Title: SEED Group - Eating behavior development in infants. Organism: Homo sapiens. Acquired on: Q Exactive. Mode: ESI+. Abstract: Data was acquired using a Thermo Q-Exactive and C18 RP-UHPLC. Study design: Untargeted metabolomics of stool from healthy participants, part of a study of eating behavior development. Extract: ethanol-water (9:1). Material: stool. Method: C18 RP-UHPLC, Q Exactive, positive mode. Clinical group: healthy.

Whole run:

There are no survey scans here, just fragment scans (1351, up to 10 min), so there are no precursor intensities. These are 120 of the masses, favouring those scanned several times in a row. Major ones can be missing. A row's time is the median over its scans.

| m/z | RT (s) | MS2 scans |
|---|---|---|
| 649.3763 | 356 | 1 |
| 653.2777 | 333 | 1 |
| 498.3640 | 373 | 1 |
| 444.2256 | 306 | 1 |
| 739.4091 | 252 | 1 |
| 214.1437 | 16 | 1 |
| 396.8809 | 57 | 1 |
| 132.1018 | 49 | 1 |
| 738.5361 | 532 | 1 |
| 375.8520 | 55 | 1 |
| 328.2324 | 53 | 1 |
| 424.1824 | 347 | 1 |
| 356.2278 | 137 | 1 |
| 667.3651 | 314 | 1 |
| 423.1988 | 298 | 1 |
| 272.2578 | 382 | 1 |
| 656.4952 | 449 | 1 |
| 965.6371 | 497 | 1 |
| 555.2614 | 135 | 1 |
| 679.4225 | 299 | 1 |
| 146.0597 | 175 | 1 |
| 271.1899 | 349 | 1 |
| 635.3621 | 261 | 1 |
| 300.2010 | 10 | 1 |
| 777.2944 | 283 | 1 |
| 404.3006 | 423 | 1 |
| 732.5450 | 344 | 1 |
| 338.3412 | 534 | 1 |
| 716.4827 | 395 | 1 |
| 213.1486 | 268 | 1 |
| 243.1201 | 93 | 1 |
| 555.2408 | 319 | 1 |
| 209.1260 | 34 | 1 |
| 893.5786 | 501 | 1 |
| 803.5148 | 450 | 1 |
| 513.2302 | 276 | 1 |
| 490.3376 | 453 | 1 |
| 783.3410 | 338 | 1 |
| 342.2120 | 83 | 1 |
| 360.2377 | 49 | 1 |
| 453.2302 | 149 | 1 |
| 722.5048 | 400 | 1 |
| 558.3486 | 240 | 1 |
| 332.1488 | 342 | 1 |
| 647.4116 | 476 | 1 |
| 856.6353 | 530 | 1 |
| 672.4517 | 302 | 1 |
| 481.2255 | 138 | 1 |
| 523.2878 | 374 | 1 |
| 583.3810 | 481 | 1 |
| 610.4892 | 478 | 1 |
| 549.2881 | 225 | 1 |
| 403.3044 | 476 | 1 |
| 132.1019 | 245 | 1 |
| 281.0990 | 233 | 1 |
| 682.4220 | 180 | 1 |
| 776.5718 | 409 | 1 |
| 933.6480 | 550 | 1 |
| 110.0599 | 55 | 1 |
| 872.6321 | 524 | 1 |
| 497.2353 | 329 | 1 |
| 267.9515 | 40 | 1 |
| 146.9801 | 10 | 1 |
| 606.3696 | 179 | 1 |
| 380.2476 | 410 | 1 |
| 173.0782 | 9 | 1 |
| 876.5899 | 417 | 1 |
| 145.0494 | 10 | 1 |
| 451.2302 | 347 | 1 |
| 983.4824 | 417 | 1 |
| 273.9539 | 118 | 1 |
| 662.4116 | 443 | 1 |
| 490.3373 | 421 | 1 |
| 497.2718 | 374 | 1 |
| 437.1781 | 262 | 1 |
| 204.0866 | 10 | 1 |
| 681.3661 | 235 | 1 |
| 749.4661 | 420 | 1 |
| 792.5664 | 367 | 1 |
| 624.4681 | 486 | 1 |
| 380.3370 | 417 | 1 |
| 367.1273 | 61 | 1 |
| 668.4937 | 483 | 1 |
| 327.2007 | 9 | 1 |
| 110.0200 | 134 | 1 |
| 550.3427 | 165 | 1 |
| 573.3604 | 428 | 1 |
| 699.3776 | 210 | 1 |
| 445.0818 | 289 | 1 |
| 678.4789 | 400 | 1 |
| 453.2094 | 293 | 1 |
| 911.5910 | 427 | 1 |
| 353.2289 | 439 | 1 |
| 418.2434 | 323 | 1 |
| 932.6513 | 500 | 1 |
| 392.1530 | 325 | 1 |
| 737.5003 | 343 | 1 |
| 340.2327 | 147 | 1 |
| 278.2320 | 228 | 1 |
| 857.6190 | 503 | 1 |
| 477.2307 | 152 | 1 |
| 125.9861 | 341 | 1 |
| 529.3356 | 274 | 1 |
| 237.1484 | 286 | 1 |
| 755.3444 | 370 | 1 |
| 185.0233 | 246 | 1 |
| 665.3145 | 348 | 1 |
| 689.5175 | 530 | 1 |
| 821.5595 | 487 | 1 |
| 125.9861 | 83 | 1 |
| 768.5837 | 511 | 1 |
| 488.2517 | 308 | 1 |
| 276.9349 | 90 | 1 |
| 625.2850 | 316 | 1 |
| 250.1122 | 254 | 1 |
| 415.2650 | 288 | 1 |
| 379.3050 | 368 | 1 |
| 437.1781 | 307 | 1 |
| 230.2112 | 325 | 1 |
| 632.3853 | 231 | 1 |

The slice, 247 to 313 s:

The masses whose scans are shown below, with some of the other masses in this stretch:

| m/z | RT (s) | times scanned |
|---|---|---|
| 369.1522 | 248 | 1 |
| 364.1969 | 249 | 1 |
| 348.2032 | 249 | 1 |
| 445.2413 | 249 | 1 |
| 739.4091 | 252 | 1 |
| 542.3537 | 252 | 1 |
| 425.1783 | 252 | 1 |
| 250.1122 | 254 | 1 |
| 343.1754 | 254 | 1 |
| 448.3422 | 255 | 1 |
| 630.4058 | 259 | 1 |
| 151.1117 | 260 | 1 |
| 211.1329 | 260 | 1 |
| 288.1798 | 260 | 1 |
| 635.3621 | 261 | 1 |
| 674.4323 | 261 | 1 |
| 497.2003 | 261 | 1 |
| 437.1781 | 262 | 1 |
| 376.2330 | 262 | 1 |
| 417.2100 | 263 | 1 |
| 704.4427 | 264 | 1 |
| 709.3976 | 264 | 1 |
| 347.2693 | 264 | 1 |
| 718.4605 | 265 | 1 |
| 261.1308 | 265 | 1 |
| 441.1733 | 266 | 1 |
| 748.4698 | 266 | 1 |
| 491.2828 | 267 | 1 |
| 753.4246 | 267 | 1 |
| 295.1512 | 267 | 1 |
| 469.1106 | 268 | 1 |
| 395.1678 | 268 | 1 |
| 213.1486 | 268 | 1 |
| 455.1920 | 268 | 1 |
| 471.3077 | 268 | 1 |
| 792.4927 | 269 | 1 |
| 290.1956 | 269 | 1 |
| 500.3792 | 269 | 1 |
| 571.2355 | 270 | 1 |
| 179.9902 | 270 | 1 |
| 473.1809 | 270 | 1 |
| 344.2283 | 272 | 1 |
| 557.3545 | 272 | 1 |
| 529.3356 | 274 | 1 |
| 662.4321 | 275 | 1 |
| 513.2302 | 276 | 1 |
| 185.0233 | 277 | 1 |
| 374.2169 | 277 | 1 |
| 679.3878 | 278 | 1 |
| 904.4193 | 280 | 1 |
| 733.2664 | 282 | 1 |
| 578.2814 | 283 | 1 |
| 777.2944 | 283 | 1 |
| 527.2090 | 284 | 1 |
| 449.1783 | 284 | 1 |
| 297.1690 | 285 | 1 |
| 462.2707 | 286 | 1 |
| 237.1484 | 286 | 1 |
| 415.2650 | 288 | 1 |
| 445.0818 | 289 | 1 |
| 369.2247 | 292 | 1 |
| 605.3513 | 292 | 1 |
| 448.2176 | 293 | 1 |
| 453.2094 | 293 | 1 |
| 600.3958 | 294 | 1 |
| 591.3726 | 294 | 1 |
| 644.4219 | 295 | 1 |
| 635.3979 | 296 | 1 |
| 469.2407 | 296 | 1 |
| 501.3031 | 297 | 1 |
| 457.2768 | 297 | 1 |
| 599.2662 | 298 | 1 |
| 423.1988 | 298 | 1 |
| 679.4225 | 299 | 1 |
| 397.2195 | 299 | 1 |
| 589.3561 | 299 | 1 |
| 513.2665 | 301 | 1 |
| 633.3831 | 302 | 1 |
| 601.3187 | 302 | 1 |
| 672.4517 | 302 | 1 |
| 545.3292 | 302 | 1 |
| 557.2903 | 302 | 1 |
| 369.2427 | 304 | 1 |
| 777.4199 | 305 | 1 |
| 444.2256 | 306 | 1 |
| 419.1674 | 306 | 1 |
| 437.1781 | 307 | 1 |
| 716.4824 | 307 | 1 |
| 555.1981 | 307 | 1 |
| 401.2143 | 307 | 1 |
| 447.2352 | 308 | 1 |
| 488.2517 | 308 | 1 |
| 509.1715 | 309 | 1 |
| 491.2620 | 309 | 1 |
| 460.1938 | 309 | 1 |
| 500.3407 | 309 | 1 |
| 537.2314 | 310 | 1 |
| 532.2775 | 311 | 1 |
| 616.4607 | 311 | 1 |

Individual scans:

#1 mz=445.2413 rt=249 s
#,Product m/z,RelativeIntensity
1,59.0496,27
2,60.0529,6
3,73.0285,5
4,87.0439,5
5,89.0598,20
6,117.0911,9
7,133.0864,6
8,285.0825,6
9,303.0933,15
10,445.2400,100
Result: Small ions: 117.0911 C6H13O2+, 89.0598 C4H9O2+, 87.0439 C4H7O2+, 73.0285 C3H5O2+, 59.0496 C3H7O+.

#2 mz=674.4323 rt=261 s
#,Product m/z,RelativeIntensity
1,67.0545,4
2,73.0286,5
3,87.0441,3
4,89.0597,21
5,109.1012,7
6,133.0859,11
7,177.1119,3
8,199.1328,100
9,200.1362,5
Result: Ion C31H64NO14+, likely [M+NH4]+ of C31H60O14; structure open. (p = 0.76).
Annotated peaks:
  m/z 67.0545 C5H7+
  m/z 73.0286 C3H5O2+
  m/z 89.0597 C4H9O2+
  m/z 109.1012 C8H13+
  m/z 199.1328 C11H19O3+

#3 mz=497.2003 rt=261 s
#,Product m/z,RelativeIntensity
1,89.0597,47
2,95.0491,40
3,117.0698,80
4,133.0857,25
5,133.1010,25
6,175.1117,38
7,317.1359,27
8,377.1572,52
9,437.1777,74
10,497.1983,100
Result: Ion C22H34NaO11+, likely [M+Na]+ of C22H34O11; structure open. (p = 0.79).
Annotated peaks:
  m/z 89.0597 C4H9O2+
  m/z 95.0491 C6H7O+
  m/z 117.0698 C9H9+
  m/z 175.1117 C12H15O+
  m/z 317.1359 C16H22NaO5+
  m/z 377.1572 C18H26NaO7+
  m/z 437.1777 C20H30NaO9+ (loss of C2H4O2)
  m/z 497.1983 C22H34NaO11+ (precursor)

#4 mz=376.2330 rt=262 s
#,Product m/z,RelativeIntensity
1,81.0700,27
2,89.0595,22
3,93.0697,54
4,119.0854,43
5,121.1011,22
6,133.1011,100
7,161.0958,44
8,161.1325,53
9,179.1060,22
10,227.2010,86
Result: Ion C18H34NO7+, likely [M+NH4]+ of C18H30O7; structure open. (p = 0.89).
Annotated peaks:
  m/z 81.0700 C6H9+
  m/z 89.0595 C4H9O2+
  m/z 93.0697 C7H9+
  m/z 119.0854 C9H11+
  m/z 121.1011 C9H13+
  m/z 161.0958 C11H13O+
  m/z 161.1325 C12H17+
  m/z 179.1060 C11H15O2+
  m/z 227.2010 C14H27O2+

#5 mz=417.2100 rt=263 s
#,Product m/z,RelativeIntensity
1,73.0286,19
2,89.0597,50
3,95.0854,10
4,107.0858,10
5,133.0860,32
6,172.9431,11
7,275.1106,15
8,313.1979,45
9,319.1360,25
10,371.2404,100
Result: Tentative composition C18H34NaO9+. This scan alone may not settle the call. (p = 0.86).
Annotated peaks:
  m/z 73.0286 C3H5O2+
  m/z 89.0597 C4H9O2+
  m/z 95.0854 C7H11+
  m/z 107.0858 C8H11+
  m/z 275.1106 C10H20NaO7+
  m/z 313.1979 C15H30NaO5+
  m/z 319.1360 C12H24NaO8+ (loss of C6H10O)

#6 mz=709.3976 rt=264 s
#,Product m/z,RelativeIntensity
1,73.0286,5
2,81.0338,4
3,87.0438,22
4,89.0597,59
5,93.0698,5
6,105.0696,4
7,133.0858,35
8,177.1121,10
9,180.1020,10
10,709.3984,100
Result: Ion C32H62NaO15+, likely [M+Na]+ of C32H62O15; structure open. This scan alone may not settle the call. (p = 0.72).
Annotated peaks:
  m/z 73.0286 C3H5O2+
  m/z 81.0338 C5H5O+
  m/z 87.0438 C4H7O2+
  m/z 89.0597 C4H9O2+
  m/z 93.0698 C7H9+
  m/z 105.0696 C8H9+
  m/z 177.1121 C8H17O4+
  m/z 709.3984 C32H62NaO15+ (precursor)
Structure candidates for C32H62O15 [M+Na]+, most likely first:
  CCCCCCCC(=O)OCCOCCOCCOCCOCCOCCOCCOCCOCCOCCOCCOCC(=O)O: 0.15
  CCCCC(CC)C(=O)OCCOCCOCCOCCOCCOCCOCCOCCOCCOCCOCCOCC(=O)O: 0.11
  other: 0.74

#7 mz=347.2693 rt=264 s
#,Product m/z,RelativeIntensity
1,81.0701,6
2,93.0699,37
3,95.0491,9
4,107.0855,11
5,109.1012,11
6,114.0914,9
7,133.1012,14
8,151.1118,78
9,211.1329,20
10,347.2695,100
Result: Tentative composition C21H35N2O2+. (p = 0.65).
Annotated peaks:
  m/z 81.0701 C6H9+
  m/z 93.0699 C7H9+
  m/z 95.0491 C6H7O+
  m/z 107.0855 C8H11+
  m/z 109.1012 C8H13+
  m/z 114.0914 C6H12NO+
  m/z 151.1118 C10H15O+
  m/z 347.2695 C21H35N2O2+ (precursor)

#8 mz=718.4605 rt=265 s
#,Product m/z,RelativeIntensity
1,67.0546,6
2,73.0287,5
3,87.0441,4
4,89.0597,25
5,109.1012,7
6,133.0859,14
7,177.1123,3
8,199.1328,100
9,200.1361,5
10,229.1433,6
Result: Ion C33H68NO15+, likely [M+NH4]+ of C33H64O15; structure open. (p = 0.74).
Annotated peaks:
  m/z 67.0546 C5H7+
  m/z 73.0287 C3H5O2+
  m/z 89.0597 C4H9O2+
  m/z 109.1012 C8H13+
  m/z 199.1328 C11H19O3+
  m/z 229.1433 C12H21O4+

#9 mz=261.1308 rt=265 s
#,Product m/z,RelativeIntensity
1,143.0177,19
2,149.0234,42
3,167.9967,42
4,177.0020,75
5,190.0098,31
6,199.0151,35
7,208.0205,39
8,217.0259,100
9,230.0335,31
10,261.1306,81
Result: The ion is C10H22NaO6+. This ion alone may not settle the call. Much of the strong signal is not assigned to this ion.

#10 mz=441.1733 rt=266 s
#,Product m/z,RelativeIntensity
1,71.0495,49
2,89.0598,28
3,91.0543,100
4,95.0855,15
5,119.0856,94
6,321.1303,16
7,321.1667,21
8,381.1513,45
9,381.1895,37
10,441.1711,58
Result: Tentative composition C19H30NaO10+. The call may need more than this one scan. (p = 0.53).
Annotated peaks:
  m/z 71.0495 C4H7O+
  m/z 89.0598 C4H9O2+
  m/z 91.0543 C7H7+
  m/z 95.0855 C7H11+
  m/z 119.0856 C9H11+
  m/z 321.1303 C15H22NaO6+
  m/z 321.1667 C16H26NaO5+
  m/z 381.1513 C17H26NaO8+ (loss of C2H4O2)
  m/z 441.1711 C19H30NaO10+ (precursor)

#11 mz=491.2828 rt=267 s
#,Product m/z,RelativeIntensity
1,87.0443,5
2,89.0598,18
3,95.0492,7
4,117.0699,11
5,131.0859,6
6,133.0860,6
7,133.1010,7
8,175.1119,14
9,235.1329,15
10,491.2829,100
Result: Ion C22H44NaO10+, likely [M+Na]+ of C22H44O10; structure open. This ion alone may not settle the call. (p = 0.80).
Annotated peaks:
  m/z 87.0443 C4H7O2+
  m/z 89.0598 C4H9O2+
  m/z 95.0492 C6H7O+
  m/z 117.0699 C9H9+
  m/z 131.0859 C10H11+
  m/z 175.1119 C12H15O+
  m/z 235.1329 C14H19O3+
  m/z 491.2829 C22H44NaO10+ (precursor)

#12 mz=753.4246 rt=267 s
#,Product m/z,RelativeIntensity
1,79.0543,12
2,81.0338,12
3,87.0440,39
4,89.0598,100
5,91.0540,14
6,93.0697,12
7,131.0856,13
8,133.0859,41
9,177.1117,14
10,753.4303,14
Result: Ion C34H66NaO16+, likely [M+Na]+ of C34H66O16; structure open. This ion alone may not settle the call. (p = 0.87).
Annotated peaks:
  m/z 79.0543 C6H7+
  m/z 81.0338 C5H5O+
  m/z 87.0440 C4H7O2+
  m/z 89.0598 C4H9O2+
  m/z 91.0540 C7H7+
  m/z 93.0697 C7H9+
  m/z 131.0856 C10H11+
  m/z 177.1117 C8H17O4+
  m/z 753.4303 C34H66NaO16+ (precursor)

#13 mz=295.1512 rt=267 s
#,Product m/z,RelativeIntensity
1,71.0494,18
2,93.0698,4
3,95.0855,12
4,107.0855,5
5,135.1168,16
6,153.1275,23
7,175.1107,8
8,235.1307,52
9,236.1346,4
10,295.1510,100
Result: Ion C14H24NaO5+, likely [M+Na]+ of C14H24O5; structure open. This scan alone may not settle the call. (p = 0.86).
Annotated peaks:
  m/z 71.0494 C4H7O+
  m/z 93.0698 C7H9+
  m/z 95.0855 C7H11+
  m/z 107.0855 C8H11+
  m/z 135.1168 C10H15+
  m/z 153.1275 C10H17O+
  m/z 175.1107 C12H15O+
  m/z 235.1307 C12H20NaO3+ (loss of C2H4O2)
  m/z 295.1510 C14H24NaO5+ (precursor)

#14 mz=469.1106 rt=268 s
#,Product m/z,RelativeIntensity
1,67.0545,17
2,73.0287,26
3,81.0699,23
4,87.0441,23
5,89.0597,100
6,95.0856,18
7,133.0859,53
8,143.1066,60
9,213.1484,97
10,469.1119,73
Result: Small ions: 143.1066 C8H15O2+, 95.0856 C7H11+, 89.0597 C4H9O2+, 87.0441 C4H7O2+, 81.0699 C6H9+, 73.0287 C3H5O2+, 67.0545 C5H7+. Formula candidates: C17H26O13P+, score 0.39; C24H21O10+, score 0.17; C22H22NaO10+, score 0.16.

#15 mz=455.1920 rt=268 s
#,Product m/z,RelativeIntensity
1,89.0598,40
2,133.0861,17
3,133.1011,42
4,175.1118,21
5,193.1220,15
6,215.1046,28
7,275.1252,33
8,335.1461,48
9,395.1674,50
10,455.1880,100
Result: Small ions: 89.0598 C4H9O2+.

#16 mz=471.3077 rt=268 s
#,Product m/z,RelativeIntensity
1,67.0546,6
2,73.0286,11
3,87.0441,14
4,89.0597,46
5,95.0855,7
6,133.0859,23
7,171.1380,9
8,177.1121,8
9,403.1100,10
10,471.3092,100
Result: Ion C27H44NaO5+, likely [M+Na]+ of C27H44O5; structure open. This ion alone may not settle the call. (p = 0.81).
Annotated peaks:
  m/z 67.0546 C5H7+
  m/z 73.0286 C3H5O2+
  m/z 87.0441 C4H7O2+
  m/z 95.0855 C7H11+
  m/z 171.1380 C10H19O2+
  m/z 471.3092 C27H44NaO5+ (precursor)

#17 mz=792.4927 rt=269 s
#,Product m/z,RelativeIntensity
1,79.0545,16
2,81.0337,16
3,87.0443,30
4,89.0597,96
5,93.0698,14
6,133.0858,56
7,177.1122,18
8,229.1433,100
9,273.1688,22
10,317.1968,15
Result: Ion C36H74NO17+, likely [M+NH4]+ of C36H70O17; structure open. (p = 0.82).
Annotated peaks:
  m/z 79.0545 C6H7+
  m/z 81.0337 C5H5O+
  m/z 87.0443 C4H7O2+
  m/z 89.0597 C4H9O2+
  m/z 93.0698 C7H9+
  m/z 177.1122 C8H17O4+
  m/z 229.1433 C12H21O4+
  m/z 273.1688 C14H25O5+
  m/z 317.1968 C16H29O6+
Structure candidates for C36H70O17 [M+NH4]+, most likely first:
  O=C(O)CCCCCCCCC(=O)OCCOCCOCCOCCOCCOCCOCCOCCOCCOCCOCCOCCOCCO (in silico): 0.10
  other: 0.90

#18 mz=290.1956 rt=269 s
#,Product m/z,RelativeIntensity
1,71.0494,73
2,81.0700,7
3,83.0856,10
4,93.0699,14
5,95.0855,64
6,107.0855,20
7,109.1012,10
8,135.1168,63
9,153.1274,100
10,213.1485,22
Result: Elutes with scan 13, and together they fit one molecule, C14H24O5, as [M+Na]+ there and [M+NH4]+ here. So this ion is probably C14H28NO5+.
Annotated peaks:
  m/z 71.0494 C4H7O+
  m/z 81.0700 C6H9+
  m/z 83.0856 C6H11+
  m/z 93.0699 C7H9+
  m/z 95.0855 C7H11+
  m/z 107.0855 C8H11+
  m/z 109.1012 C8H13+
  m/z 135.1168 C10H15+
  m/z 153.1274 C10H17O+
  m/z 213.1485 C12H21O3+ (loss of C2H7NO2)

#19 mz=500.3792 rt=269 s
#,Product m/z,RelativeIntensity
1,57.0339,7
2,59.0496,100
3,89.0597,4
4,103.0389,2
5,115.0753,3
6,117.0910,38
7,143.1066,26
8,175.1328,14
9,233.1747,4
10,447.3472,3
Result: [M+NH4]+ of C24H50O9, probably PPG (8), CC(O)COC(C)COC(C)COC(C)COC(C)COC(C)COC(C)COC(C)CO. (p = 0.71). Likely class: Organooxygen compounds.
Annotated peaks:
  m/z 57.0339 C3H5O+
  m/z 59.0496 C3H7O+
  m/z 89.0597 C4H9O2+
  m/z 117.0910 C6H13O2+
  m/z 143.1066 C8H15O2+
  m/z 175.1328 C9H19O3+
Structure candidates for C24H50O9 [M+NH4]+, most likely first:
  PPG (8), CC(O)COC(C)COC(C)COC(C)COC(C)COC(C)COC(C)COC(C)CO: 0.71
  CC(O)COC(C)COC(C)COC(C)COCC(C)OCC(C)OCC(C)OCC(C)O: 0.06
  other: 0.23

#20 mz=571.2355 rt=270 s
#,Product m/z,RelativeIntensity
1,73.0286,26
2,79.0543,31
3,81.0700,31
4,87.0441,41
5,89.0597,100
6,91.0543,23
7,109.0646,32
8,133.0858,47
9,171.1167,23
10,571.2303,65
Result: Small ions: 171.1167 C13H15+, 91.0543 C7H7+, 89.0597 C4H9O2+, 87.0441 C4H7O2+, 81.0700 C6H9+, 79.0543 C6H7+, 73.0286 C3H5O2+. Formula candidates: C25H40NaO13+, score 0.49; C31H39O8S+, score 0.25; C27H39O13+, score 0.14.

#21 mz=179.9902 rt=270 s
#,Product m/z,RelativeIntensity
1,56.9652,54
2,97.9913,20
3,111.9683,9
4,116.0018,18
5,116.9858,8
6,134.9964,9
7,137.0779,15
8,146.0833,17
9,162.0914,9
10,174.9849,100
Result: Likely calcium adduct ion: CaC5H6N3S+. (p = 0.62)

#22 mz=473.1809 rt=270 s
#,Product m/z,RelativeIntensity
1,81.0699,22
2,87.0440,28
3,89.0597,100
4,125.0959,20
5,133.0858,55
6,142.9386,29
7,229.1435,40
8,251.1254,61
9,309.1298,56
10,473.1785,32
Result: Small ions: 89.0597 C4H9O2+, 87.0440 C4H7O2+, 81.0699 C6H9+.

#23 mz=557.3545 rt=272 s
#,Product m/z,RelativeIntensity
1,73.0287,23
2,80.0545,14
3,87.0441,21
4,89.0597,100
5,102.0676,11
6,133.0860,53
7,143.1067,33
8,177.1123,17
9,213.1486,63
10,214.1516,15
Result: Tentative composition C26H53O12+. This scan alone may not settle the call. (p = 0.73).
Annotated peaks:
  m/z 73.0287 C3H5O2+
  m/z 87.0441 C4H7O2+
  m/z 89.0597 C4H9O2+
  m/z 143.1067 C8H15O2+
  m/z 177.1123 C8H17O4+
  m/z 213.1486 C12H21O3+
Structure candidates for C26H52O12 [M+H]+, most likely first:
  CCCCCC(=O)OCCOCCOCCOCCOCCOCCOCCOCCOCCOCCO: 0.46
  other: 0.54

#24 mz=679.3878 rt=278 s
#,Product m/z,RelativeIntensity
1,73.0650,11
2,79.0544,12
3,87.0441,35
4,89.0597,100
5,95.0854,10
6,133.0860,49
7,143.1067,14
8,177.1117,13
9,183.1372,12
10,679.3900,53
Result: Tentative composition C31H60NaO14+. This ion alone may not settle the call. (p = 0.73).
Annotated peaks:
  m/z 73.0650 C4H9O+
  m/z 79.0544 C6H7+
  m/z 87.0441 C4H7O2+
  m/z 89.0597 C4H9O2+
  m/z 95.0854 C7H11+
  m/z 143.1067 C8H15O2+
  m/z 177.1117 C8H17O4+
  m/z 183.1372 C11H19O2+
  m/z 679.3900 C31H60NaO14+ (precursor)

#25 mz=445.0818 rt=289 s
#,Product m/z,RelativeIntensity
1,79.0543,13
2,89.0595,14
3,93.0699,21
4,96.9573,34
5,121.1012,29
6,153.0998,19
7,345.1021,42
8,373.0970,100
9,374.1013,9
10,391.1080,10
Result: Small ions: 121.1012 C9H13+, 93.0699 C7H9+, 89.0595 C4H9O2+, 79.0543 C6H7+.

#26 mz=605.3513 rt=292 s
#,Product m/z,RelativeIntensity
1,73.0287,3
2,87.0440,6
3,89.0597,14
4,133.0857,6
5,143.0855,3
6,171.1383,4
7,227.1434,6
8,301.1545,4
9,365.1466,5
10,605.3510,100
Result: Small ions: 171.1383 C10H19O2+, 143.0855 C11H11+, 89.0597 C4H9O2+, 87.0440 C4H7O2+, 73.0287 C3H5O2+.

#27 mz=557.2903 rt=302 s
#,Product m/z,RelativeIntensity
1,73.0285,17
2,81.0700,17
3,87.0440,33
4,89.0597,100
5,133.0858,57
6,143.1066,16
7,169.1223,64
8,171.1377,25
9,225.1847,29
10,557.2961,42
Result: Small ions: 169.1223 C10H17O2+, 143.1066 C8H15O2+, 89.0597 C4H9O2+, 87.0440 C4H7O2+, 81.0700 C6H9+, 73.0285 C3H5O2+. Formula candidates: C23H45N2O13+, score 0.24.

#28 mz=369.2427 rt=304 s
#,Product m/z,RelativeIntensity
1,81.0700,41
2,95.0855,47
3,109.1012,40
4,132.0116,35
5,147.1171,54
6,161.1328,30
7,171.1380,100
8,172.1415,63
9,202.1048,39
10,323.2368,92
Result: Tentative composition C24H33O3+. This scan alone may not settle the call. (p = 0.80).
Annotated peaks:
  m/z 81.0700 C6H9+
  m/z 95.0855 C7H11+
  m/z 109.1012 C8H13+
  m/z 147.1171 C11H15+
  m/z 161.1328 C12H17+
  m/z 171.1380 C10H19O2+
  m/z 323.2368 C23H31O+ (loss of CH2O2)

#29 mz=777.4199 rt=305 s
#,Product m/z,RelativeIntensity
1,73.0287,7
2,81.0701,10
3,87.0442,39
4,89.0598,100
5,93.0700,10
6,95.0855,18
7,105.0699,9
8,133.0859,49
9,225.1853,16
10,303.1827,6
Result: Small ions: 105.0699 C8H9+, 95.0855 C7H11+, 93.0700 C7H9+, 89.0598 C4H9O2+, 87.0442 C4H7O2+, 81.0701 C6H9+, 73.0287 C3H5O2+.

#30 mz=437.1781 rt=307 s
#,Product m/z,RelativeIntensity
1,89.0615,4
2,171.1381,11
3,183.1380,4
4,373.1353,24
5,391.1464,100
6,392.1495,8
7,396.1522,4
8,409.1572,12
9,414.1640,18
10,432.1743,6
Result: Tentative composition C20H30NaO9+. The call may need more than this one scan. Much of the strong signal is not assigned to this ion.

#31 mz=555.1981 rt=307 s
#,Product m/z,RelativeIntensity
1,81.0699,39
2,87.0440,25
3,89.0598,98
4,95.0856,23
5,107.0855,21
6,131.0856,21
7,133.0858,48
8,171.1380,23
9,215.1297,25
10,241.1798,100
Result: Small ions: 171.1380 C10H19O2+, 131.0856 C10H11+, 107.0855 C8H11+, 95.0856 C7H11+, 89.0598 C4H9O2+, 87.0440 C4H7O2+, 81.0699 C6H9+.

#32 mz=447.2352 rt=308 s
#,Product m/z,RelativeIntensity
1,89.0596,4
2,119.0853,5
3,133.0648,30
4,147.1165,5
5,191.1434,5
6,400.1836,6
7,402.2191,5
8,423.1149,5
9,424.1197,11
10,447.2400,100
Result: Small ions: 147.1165 C11H15+, 119.0853 C9H11+, 89.0596 C4H9O2+.

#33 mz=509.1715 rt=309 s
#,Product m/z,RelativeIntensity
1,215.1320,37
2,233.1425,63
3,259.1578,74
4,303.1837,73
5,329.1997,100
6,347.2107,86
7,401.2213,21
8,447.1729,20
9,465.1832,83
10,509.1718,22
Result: Precursor loses CO2 to 465.1832.

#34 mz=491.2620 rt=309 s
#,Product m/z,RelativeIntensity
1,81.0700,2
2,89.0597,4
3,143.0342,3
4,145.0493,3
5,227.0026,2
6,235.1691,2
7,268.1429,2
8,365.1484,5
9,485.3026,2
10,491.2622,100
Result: Small ions: 89.0597 C4H9O2+, 81.0700 C6H9+.

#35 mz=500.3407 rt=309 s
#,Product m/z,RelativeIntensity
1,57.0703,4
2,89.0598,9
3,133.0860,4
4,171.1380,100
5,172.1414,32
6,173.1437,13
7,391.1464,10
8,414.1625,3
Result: Small ions: 171.1380 C10H19O2+, 89.0598 C4H9O2+.

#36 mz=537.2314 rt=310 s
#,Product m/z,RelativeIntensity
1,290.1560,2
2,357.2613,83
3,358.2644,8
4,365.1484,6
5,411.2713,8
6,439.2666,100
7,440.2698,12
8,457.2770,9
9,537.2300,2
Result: Ion C22H42NaO11S+, likely [M+Na]+ of C22H42O11S; structure open. (p = 0.76).
Annotated peaks:
  m/z 357.2613 C18H38NaO5+
  m/z 411.2713 C21H40NaO6+
  m/z 439.2666 C22H40NaO7+ (loss of H2O4S)
  m/z 457.2770 C22H42NaO8+ (loss of SO3)
  m/z 537.2300 C22H42NaO11S+ (precursor)
Structure candidates for C22H42O11S [M+Na]+, most likely first:
  CCCCCCCCCCOCCOCCOCCOCCOC(=O)CC(C(=O)O)S(=O)(=O)O (in silico): 0.10
  CCCCCCCCCCOCCOCCOCCOCCOC(=O)C(CC(=O)O)S(=O)(=O)O (in silico): 0.06
  O=C(CC(C(=O)O)S(=O)(=O)O)OCCCCCCCCCCCCOCCOCCOCCO: 0.04
  other: 0.80

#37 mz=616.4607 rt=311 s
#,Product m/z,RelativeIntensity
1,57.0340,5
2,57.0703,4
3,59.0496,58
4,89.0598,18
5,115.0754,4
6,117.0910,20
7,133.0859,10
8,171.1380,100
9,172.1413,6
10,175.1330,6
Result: Tentative composition C30H66NO11+. This ion alone may not settle the call. (p = 0.72).
Annotated peaks:
  m/z 57.0340 C3H5O+
  m/z 57.0703 C4H9+
  m/z 59.0496 C3H7O+
  m/z 89.0598 C4H9O2+
  m/z 115.0754 C6H11O2+
  m/z 117.0910 C6H13O2+
  m/z 171.1380 C10H19O2+
  m/z 175.1330 C9H19O3+

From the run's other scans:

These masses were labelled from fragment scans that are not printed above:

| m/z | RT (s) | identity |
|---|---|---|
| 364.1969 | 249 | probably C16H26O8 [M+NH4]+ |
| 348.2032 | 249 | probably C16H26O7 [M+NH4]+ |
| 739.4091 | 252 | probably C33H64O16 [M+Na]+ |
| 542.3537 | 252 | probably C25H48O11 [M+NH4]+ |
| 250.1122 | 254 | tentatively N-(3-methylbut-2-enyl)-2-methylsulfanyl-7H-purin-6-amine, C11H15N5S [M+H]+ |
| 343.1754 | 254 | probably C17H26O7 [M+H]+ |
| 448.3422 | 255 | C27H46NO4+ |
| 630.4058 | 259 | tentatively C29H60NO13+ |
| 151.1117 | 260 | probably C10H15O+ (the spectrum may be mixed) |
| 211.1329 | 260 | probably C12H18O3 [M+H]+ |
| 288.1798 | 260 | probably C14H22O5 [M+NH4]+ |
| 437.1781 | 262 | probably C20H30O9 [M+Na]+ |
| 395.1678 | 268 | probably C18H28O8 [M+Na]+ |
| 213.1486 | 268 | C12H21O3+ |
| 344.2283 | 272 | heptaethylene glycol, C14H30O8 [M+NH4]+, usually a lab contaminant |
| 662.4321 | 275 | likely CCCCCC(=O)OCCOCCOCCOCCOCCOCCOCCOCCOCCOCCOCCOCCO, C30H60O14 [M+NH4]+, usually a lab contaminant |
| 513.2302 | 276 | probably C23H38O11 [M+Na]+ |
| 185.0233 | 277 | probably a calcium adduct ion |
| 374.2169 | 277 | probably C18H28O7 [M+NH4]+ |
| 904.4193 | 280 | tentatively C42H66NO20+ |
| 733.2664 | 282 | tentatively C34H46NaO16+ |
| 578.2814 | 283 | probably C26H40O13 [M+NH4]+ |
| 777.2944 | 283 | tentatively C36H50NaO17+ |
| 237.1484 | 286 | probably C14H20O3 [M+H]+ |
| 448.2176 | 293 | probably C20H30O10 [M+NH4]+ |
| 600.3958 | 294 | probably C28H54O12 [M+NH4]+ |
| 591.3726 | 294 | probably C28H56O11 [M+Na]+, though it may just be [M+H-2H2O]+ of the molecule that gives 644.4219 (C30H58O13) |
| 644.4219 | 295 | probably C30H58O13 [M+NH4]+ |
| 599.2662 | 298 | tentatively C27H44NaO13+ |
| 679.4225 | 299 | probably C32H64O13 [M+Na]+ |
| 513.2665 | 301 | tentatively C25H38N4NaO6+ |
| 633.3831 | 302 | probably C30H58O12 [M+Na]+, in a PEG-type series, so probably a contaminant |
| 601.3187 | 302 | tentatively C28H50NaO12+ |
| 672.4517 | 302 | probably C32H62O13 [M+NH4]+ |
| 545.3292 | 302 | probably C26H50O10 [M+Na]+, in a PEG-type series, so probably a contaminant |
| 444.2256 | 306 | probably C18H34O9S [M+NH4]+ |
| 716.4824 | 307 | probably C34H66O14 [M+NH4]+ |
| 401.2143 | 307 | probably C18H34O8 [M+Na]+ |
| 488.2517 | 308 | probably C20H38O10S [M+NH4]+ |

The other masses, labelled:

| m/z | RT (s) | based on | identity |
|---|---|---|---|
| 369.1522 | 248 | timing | probably [M+Na]+ of the molecule that gives 364.1969 (C16H26O8) |
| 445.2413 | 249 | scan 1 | unlabelled |
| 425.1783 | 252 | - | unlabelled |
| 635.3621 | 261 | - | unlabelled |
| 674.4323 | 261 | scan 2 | probably C31H60O14 [M+NH4]+ |
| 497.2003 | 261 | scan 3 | probably C22H34O11 [M+Na]+ |
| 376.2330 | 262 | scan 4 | probably C18H30O7 [M+NH4]+ |
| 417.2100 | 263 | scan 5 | tentatively C18H34NaO9+ |
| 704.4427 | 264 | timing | probably [M+NH4]+ of the molecule that gives 709.3976 (C32H62O15) |
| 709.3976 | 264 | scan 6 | probably C32H62O15 [M+Na]+ |
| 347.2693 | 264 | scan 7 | tentatively C21H35N2O2+ |
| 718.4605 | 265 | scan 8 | probably C33H64O15 [M+NH4]+ |
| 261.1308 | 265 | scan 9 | probably C10H22NaO6+ (the spectrum may be mixed) |
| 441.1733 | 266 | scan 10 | tentatively C19H30NaO10+ |
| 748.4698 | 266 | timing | probably [M+NH4]+ of the molecule that gives 753.4246 (C34H66O16) |
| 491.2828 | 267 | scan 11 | probably C22H44O10 [M+Na]+ |
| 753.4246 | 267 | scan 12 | probably C34H66O16 [M+Na]+ |
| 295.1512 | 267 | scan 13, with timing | probably [M+Na]+ of the molecule that gives 290.1956 (C14H24O5) |
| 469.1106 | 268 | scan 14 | unlabelled |
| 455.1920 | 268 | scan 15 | unlabelled |
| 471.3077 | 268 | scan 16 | probably C27H44O5 [M+Na]+ |
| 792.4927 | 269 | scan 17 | probably C36H70O17 [M+NH4]+ |
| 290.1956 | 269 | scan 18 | probably C14H24O5 [M+NH4]+ |
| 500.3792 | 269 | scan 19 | likely PPG (8), C24H50O9 [M+NH4]+, usually a lab contaminant |
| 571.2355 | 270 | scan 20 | unlabelled |
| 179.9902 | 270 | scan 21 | probably a calcium adduct ion |
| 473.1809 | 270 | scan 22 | unlabelled |
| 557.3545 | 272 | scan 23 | tentatively C26H53O12+ |
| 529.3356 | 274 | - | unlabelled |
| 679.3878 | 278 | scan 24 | tentatively C31H60NaO14+ |
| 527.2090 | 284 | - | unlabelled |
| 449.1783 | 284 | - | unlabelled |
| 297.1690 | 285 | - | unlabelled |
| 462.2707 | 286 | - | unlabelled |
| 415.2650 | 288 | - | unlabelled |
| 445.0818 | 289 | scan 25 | unlabelled |
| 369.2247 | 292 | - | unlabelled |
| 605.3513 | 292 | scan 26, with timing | probably [M+Na]+ of the molecule that gives 600.3958 (C28H54O12) |
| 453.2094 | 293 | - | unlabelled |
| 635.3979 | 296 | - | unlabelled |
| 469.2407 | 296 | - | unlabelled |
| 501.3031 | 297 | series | probably an ethoxylated polymer, one of a series 44.026 Da apart in neutral mass |
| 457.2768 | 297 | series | probably an ethoxylated polymer, one of a series 44.026 Da apart in neutral mass |
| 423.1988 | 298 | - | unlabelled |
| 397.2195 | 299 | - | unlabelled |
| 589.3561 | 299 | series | probably an ethoxylated polymer, one of a series 44.026 Da apart in neutral mass |
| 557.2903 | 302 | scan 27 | unlabelled |
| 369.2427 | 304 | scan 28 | tentatively C24H33O3+ |
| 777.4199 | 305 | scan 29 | unlabelled |
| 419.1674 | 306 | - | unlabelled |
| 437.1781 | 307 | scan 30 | tentatively C20H30NaO9+ (the spectrum may be mixed) |
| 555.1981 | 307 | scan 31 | unlabelled |
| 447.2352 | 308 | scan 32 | unlabelled |
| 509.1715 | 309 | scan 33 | unlabelled |
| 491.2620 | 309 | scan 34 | unlabelled |
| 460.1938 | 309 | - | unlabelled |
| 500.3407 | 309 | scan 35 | unlabelled |
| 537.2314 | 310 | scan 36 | probably C22H42O11S [M+Na]+ |
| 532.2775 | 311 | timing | probably [M+NH4]+ of the molecule that gives 537.2314 (C22H42O11S) |
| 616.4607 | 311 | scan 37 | tentatively C30H66NO11+ |

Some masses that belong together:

- At 249 s, 2 masses probably come from one molecule, C16H26O8: 364.1969 [M+NH4]+ and 369.1522 [M+Na]+.
- At 264 s, 2 masses probably come from one molecule, C32H62O15: 709.3976 [M+Na]+ and 704.4427 [M+NH4]+.
- At 267 s, 2 masses probably come from one molecule, C34H66O16: 753.4246 [M+Na]+ and 748.4698 [M+NH4]+.
- At 269 s, 2 masses probably come from one molecule, C14H24O5: 290.1956 [M+NH4]+ and 295.1512 [M+Na]+.
- At 294 s, 2 masses probably come from one molecule, C28H54O12: 600.3958 [M+NH4]+ and 605.3513 [M+Na]+.
- At 310 s, 2 masses probably come from one molecule, C22H42O11S: 537.2314 [M+Na]+ and 532.2775 [M+NH4]+.